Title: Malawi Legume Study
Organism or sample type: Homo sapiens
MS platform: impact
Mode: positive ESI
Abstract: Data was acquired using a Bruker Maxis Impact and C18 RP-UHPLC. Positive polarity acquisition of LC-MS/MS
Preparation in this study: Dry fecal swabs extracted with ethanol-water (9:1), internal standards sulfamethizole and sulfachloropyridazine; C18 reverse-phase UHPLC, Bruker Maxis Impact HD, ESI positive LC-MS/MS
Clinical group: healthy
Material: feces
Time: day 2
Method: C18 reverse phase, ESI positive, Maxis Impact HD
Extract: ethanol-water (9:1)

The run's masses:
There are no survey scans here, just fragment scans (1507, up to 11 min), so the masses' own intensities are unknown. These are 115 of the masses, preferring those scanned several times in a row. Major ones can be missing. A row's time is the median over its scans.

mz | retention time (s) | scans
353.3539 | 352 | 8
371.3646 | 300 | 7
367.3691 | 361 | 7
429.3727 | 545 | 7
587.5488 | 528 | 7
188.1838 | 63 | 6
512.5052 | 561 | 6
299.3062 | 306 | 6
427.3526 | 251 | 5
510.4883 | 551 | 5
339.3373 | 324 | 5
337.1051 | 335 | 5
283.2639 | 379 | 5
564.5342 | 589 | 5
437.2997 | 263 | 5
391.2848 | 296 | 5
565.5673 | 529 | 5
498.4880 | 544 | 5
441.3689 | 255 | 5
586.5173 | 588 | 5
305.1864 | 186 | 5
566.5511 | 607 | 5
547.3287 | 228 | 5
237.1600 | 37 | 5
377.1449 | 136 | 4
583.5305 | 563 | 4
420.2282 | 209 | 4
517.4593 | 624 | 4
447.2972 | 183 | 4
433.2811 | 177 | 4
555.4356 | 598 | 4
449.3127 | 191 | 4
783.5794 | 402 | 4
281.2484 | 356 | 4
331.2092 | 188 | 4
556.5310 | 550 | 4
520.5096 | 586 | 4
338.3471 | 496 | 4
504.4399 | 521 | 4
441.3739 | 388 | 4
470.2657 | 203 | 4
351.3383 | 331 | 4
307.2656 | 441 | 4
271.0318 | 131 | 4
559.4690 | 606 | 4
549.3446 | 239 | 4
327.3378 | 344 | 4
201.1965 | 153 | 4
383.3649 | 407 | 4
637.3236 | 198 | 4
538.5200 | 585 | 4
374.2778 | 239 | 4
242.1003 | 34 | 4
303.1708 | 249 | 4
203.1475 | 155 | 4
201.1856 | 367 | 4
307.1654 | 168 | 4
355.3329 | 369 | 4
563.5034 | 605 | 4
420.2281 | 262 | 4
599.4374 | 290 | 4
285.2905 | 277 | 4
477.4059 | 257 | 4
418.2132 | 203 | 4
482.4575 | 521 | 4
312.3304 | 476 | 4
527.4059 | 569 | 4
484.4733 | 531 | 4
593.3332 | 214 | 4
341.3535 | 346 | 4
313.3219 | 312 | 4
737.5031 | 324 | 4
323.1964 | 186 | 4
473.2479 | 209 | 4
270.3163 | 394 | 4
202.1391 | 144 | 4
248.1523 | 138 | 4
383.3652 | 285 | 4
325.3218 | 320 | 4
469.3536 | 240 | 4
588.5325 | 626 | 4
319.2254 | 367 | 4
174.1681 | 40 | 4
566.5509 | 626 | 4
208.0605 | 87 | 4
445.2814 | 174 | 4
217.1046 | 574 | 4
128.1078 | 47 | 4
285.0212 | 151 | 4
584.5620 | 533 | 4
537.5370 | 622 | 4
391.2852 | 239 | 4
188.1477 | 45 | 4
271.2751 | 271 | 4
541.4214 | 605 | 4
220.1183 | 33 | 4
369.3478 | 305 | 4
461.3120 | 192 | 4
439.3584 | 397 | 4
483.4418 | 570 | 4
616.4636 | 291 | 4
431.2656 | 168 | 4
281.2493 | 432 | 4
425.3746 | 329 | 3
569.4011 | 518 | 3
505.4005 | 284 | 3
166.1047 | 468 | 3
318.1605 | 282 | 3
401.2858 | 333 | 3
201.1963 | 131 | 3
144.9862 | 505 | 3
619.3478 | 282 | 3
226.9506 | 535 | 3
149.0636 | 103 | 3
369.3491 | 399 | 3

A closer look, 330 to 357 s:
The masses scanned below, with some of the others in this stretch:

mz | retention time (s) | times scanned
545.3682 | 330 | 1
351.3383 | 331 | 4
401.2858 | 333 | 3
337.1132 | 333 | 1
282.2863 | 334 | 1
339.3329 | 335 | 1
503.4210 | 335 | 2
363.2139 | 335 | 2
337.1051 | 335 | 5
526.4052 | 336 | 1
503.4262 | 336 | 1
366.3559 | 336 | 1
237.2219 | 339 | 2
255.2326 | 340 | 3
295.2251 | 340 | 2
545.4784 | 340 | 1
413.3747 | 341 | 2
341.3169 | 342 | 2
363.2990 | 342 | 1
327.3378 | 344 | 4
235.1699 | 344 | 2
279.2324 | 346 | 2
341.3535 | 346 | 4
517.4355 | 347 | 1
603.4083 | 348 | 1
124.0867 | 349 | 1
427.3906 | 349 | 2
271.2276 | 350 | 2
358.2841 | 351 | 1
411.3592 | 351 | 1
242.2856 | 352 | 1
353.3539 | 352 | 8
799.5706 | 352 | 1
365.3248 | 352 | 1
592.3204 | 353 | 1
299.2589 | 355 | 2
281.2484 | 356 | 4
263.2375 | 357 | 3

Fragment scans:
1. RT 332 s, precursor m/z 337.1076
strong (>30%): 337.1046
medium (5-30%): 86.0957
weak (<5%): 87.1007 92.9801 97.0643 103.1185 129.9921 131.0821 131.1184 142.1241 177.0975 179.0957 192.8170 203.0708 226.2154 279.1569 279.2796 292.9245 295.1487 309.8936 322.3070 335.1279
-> By mass alone: 131.1184 C6H15N2O+, 86.0957 C5H12N+.

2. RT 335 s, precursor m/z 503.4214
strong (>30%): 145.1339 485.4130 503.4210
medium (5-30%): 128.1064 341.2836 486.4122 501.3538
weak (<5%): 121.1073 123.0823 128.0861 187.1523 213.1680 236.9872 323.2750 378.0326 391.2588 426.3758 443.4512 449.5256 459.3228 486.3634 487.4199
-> Tentative formulas, best first: C31H55N2O3+ 0.91. If right, neutral C31H54N2O3, [M+H]+. If C31H55N2O3+: peaks explained: 485.4130 C31H53N2O2+, 426.3758 C29H48NO+, 341.2836 C24H37O+, 145.1339 C7H17N2O+, 128.1064 C7H14NO+. Mass differences fit H2O to 485.4130.

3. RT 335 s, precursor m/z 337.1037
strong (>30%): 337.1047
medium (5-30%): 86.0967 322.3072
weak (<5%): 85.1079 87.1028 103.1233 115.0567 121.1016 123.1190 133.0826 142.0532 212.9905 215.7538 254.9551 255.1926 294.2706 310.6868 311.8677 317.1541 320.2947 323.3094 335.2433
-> By mass alone: 121.1016 C9H13+, 103.1233 C5H15N2+, 86.0967 C5H12N+.

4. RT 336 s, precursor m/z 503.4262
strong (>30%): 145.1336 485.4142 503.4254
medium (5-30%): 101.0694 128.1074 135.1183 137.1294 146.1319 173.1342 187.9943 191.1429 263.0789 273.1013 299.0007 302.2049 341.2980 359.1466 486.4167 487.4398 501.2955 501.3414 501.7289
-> Mass differences fit H2O to 485.4142. By mass alone: 128.1074 C7H14NO+.

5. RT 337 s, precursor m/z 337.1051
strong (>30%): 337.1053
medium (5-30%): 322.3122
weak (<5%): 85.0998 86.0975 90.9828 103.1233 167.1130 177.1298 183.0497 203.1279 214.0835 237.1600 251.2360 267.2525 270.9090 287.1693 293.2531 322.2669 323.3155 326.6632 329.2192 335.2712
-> By mass alone: 103.1233 C5H15N2+, 86.0975 C5H12N+.

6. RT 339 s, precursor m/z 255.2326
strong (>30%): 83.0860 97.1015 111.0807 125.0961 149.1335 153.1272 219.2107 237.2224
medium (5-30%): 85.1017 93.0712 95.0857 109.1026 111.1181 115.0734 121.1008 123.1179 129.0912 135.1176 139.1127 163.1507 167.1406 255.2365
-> The ion is C16H31O2+. (p = 1.00).
Annotated peaks:
- m/z 83.0860 C6H11+
- m/z 85.1017 C6H13+
- m/z 95.0857 C7H11+
- m/z 97.1015 C7H13+
- m/z 111.0807 C7H11O+
- m/z 121.1008 C9H13+
- m/z 123.1179 C9H15+
- m/z 125.0961 C8H13O+
- m/z 129.0912 C7H13O2+
- m/z 135.1176 C10H15+
- m/z 139.1127 C9H15O+
- m/z 153.1272 C10H17O+
- m/z 219.2107 C16H27+ (loss of 2 H2O)
- m/z 237.2224 C16H29O+ (loss of H2O)

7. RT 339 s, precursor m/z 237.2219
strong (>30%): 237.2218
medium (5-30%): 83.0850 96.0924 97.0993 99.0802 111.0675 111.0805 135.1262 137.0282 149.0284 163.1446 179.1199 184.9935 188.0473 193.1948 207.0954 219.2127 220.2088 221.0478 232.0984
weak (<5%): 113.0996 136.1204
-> Ion formula probably C16H29O+.

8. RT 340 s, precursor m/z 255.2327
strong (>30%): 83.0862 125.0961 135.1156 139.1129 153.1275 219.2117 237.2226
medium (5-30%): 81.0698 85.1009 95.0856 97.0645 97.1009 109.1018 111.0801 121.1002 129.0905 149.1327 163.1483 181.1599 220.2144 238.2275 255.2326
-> The ion is C16H31O2+. (p = 1.00).
Annotated peaks:
- m/z 81.0698 C6H9+
- m/z 83.0862 C6H11+
- m/z 85.1009 C6H13+
- m/z 95.0856 C7H11+
- m/z 97.0645 C6H9O+
- m/z 97.1009 C7H13+
- m/z 109.1018 C8H13+
- m/z 111.0801 C7H11O+
- m/z 125.0961 C8H13O+
- m/z 129.0905 C7H13O2+
- m/z 139.1129 C9H15O+
- m/z 153.1275 C10H17O+
- m/z 181.1599 C12H21O+ (loss of C4H10O)
- m/z 219.2117 C16H27+ (loss of 2 H2O)
- m/z 237.2226 C16H29O+ (loss of H2O)
- m/z 255.2326 C16H31O2+ (precursor)

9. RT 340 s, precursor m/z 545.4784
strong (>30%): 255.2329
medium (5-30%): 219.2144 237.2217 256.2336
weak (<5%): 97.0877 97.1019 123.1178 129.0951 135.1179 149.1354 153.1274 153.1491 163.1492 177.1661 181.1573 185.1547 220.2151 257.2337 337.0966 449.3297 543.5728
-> The ion is C32H65O6+. (p = 0.99).
Annotated peaks:
- m/z 237.2217 C16H29O+
- m/z 255.2329 C16H31O2+

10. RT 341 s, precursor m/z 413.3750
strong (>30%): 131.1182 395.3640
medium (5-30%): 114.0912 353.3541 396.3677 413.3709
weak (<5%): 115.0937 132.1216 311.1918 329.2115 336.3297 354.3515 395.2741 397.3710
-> C24H49N2O3+; most likely C24H48N2O3 as [M+H]+. No structure assigned. (p = 0.97).
Structure candidates for C24H48N2O3 [M+H]+, most likely first:
- CCCCCCC(O)CCCCCCCCCCC(=O)NCCCCNC(C)=O (in silico), p=0.17
- other, p=0.83
Annotated peaks:
- m/z 114.0912 C6H12NO+
- m/z 131.1182 C6H15N2O+
- m/z 353.3541 C22H45N2O+ (loss of C2H4O2)
- m/z 395.3640 C24H47N2O2+ (loss of H2O)
- m/z 413.3709 C24H49N2O3+ (precursor)

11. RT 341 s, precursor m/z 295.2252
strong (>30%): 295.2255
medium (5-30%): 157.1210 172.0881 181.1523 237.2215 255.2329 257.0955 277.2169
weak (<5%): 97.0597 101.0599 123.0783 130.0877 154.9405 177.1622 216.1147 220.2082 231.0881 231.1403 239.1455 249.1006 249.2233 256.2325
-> Ion formula probably C18H31O3+. This scan alone may not settle the call.

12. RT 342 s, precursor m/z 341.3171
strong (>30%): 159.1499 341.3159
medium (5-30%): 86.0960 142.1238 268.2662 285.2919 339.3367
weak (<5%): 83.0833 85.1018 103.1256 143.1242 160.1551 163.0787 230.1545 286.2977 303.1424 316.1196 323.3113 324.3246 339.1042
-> C20H41N2O2+; most likely C20H40N2O2 as [M+H]+. No structure assigned. (p = 0.93).
Structure candidates for C20H40N2O2 [M+H]+, most likely first:
- CCCCCCCCCCCC(=O)NCCCCCNC(=O)CC (in silico), p=0.13
- other, p=0.87
Annotated peaks:
- m/z 86.0960 C5H12N+
- m/z 142.1238 C8H16NO+
- m/z 159.1499 C8H19N2O+
- m/z 285.2919 C17H37N2O+ (loss of C3H4O)
- m/z 341.3159 C20H41N2O2+ (precursor)

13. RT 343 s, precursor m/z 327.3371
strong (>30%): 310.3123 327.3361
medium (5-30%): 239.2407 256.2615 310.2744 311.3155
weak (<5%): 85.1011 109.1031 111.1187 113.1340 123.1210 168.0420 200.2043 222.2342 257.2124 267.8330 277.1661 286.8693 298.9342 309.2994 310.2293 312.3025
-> C20H43N2O+; most likely C20H42N2O as [M+H]+. No structure assigned. (p = 0.95).
Structure candidates for C20H42N2O [M+H]+, most likely first:
- N-(2-aminoethyl)octadecanamide, CCCCCCCCCCCCCCCCCC(=O)NCCN, p=0.15
- palmitoylputrescine, CCCCCCCCCCCCCCCC(=O)NCCCCN, p=0.12
- 4-amino-N-hexadecylbutanamide, CCCCCCCCCCCCCCCCNC(=O)CCCN, p=0.05
- other, p=0.68
Annotated peaks:
- m/z 310.3123 C20H40NO+ (loss of NH3)
- m/z 327.3361 C20H43N2O+ (precursor)

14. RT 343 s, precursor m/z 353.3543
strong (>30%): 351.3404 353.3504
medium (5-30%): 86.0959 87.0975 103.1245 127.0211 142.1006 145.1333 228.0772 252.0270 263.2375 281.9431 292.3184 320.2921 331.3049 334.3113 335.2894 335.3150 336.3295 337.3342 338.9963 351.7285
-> Mass differences fit NH3 to 336.3295. By mass alone: 86.0959 C5H12N+.

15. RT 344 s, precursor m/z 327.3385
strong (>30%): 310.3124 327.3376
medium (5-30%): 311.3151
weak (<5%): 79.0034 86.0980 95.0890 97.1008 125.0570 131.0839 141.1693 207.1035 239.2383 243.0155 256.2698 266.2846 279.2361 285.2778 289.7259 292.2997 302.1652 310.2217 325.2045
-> C20H43N2O+; most likely C20H42N2O as [M+H]+. No structure assigned. (p = 0.90).
Structure candidates for C20H42N2O [M+H]+, most likely first:
- N-(2-aminoethyl)octadecanamide, CCCCCCCCCCCCCCCCCC(=O)NCCN, p=0.14
- palmitoylputrescine, CCCCCCCCCCCCCCCC(=O)NCCCCN, p=0.05
- other, p=0.81
Annotated peaks:
- m/z 239.2383 C16H31O+ (loss of C4H12N2)
- m/z 266.2846 C18H36N+ (loss of C2H7NO)
- m/z 292.2997 C20H38N+ (loss of H2O + NH3)
- m/z 310.3124 C20H40NO+ (loss of NH3)
- m/z 327.3376 C20H43N2O+ (precursor)

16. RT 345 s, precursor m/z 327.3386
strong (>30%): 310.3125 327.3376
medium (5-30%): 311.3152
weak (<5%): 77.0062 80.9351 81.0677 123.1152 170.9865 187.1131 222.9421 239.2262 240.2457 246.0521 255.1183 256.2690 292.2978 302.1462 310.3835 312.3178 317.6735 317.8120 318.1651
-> C20H43N2O+; most likely C20H42N2O as [M+H]+. No structure assigned. (p = 0.90).
Structure candidates for C20H42N2O [M+H]+, most likely first:
- N-(2-aminoethyl)octadecanamide, CCCCCCCCCCCCCCCCCC(=O)NCCN, p=0.14
- 4-amino-N-hexadecylbutanamide, CCCCCCCCCCCCCCCCNC(=O)CCCN, p=0.04
- N-(12-aminododecyl)octanamide, CCCCCCCC(=O)NCCCCCCCCCCCCN, p=0.03
- other, p=0.79
Annotated peaks:
- m/z 310.3125 C20H40NO+ (loss of NH3)
- m/z 327.3376 C20H43N2O+ (precursor)

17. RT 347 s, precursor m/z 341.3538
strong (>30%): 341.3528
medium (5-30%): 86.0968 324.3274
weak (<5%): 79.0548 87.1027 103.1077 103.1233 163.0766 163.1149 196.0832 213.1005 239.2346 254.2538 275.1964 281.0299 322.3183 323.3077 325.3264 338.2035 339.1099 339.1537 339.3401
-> C21H45N2O+; most likely C21H44N2O as [M+H]+. No structure assigned. (p = 0.90). Class: Fatty Acyls.
Annotated peaks:
- m/z 79.0548 C6H7+
- m/z 86.0968 C5H12N+
- m/z 103.1233 C5H15N2+
- m/z 324.3274 C21H42NO+ (loss of NH3)
- m/z 341.3528 C21H45N2O+ (precursor)

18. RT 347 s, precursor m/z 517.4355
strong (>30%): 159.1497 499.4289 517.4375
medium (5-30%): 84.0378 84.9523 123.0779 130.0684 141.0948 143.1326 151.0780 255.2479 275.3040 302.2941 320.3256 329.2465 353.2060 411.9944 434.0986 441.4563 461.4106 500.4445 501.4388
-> By mass alone: 159.1497 C8H19N2O+.

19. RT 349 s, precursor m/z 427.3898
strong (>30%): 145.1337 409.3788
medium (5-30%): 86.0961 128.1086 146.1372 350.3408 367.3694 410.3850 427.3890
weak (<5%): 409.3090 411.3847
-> C25H51N2O3+; most likely C25H50N2O3 as [M+H]+. No structure assigned. (p = 0.97).
Structure candidates for C25H50N2O3 [M+H]+, most likely first:
- CCCCCCC(O)CCCCCCCCCCC(=O)NCCCCCNC(C)=O (in silico), p=0.13
- other, p=0.87
Annotated peaks:
- m/z 86.0961 C5H12N+
- m/z 145.1337 C7H17N2O+
- m/z 350.3408 C23H44NO+ (loss of C2H7NO2)
- m/z 367.3694 C23H47N2O+ (loss of C2H4O2)
- m/z 409.3788 C25H49N2O2+ (loss of H2O)
- m/z 427.3890 C25H51N2O3+ (precursor)

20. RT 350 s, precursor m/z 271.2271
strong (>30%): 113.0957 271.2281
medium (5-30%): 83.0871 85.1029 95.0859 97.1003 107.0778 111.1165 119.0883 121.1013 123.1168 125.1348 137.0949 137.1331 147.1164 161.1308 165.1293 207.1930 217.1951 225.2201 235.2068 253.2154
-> The ion is C16H31O3+. (p = 0.98).
Annotated peaks:
- m/z 95.0859 C7H11+
- m/z 111.1165 C8H15+
- m/z 113.0957 C7H13O+
- m/z 121.1013 C9H13+
- m/z 123.1168 C9H15+
- m/z 137.1331 C10H17+
- m/z 147.1164 C11H15+
- m/z 217.1951 C16H25+ (loss of 3 H2O)
- m/z 235.2068 C16H27O+ (loss of 2 H2O)
- m/z 253.2154 C16H29O2+ (loss of H2O)
- m/z 271.2281 C16H31O3+ (precursor)

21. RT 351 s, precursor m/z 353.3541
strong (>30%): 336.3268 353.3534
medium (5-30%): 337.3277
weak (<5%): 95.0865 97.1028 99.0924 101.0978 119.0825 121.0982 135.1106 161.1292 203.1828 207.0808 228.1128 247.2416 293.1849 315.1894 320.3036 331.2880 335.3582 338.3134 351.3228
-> C22H45N2O+; most likely C22H44N2O as [M+H]+. No structure assigned. (p = 0.97).
Annotated peaks:
- m/z 95.0865 C7H11+
- m/z 99.0924 C5H11N2+
- m/z 336.3268 C22H42NO+ (loss of NH3)
- m/z 353.3534 C22H45N2O+ (precursor)

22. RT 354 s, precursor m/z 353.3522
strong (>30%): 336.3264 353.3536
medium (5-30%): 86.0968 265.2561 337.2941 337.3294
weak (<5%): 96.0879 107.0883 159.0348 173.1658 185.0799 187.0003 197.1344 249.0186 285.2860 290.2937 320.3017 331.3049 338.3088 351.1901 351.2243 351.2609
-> Probably FA 18:1 amide of putrescine, C22H44N2O, as [M+H]+. (p = 0.72).
Annotated peaks:
- m/z 86.0968 C5H12N+
- m/z 173.1658 C9H21N2O+
- m/z 336.3264 C22H42NO+ (loss of NH3)
- m/z 353.3536 C22H45N2O+ (precursor)

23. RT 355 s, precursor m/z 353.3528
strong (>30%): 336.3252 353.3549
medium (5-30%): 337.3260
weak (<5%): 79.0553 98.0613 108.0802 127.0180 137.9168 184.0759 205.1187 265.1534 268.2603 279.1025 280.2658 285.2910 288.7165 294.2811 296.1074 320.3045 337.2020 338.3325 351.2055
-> C22H45N2O+; most likely C22H44N2O as [M+H]+. No structure assigned. (p = 0.98).
Annotated peaks:
- m/z 79.0553 C6H7+
- m/z 108.0802 C7H10N+
- m/z 285.2910 C17H37N2O+ (loss of C5H8)
- m/z 294.2811 C19H36NO+ (loss of C3H9N)
- m/z 336.3252 C22H42NO+ (loss of NH3)
- m/z 353.3549 C22H45N2O+ (precursor)

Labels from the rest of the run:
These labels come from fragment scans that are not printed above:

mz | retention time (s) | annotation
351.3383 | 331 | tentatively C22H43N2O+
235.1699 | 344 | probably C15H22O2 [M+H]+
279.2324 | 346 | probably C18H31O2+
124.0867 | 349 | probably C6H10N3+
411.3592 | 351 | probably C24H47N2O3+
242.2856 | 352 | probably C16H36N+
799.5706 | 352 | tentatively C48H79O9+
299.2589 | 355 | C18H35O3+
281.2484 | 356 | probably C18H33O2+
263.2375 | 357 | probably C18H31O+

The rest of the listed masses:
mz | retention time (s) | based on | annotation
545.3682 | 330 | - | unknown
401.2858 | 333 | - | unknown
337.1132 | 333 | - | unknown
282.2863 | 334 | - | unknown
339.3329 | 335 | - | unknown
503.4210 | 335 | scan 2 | unknown
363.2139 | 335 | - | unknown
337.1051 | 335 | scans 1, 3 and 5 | unknown
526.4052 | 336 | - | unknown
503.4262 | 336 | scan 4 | unknown
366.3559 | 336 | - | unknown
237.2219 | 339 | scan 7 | tentatively C16H29O+
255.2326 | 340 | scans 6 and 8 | C16H31O2+
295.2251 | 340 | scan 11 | tentatively C18H31O3+
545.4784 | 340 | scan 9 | C32H65O6+
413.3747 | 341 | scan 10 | probably C24H48N2O3 [M+H]+
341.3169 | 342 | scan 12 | probably C20H40N2O2 [M+H]+
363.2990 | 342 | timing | probably [M+Na]+ of the molecule that gives 341.3169 (C20H40N2O2)
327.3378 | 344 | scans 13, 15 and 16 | probably C20H42N2O [M+H]+
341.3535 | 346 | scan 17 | probably C21H44N2O [M+H]+
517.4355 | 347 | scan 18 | unknown
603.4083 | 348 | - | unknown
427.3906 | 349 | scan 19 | probably C25H50N2O3 [M+H]+
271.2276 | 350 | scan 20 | C16H31O3+
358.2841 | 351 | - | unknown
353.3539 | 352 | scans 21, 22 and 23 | likely FA 18:1 amide of putrescine, C22H44N2O [M+H]+
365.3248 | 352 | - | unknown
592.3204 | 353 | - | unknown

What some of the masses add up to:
- At 342 s, 2 masses probably come from one molecule, C20H40N2O2: 341.3169 [M+H]+ and 363.2990 [M+Na]+.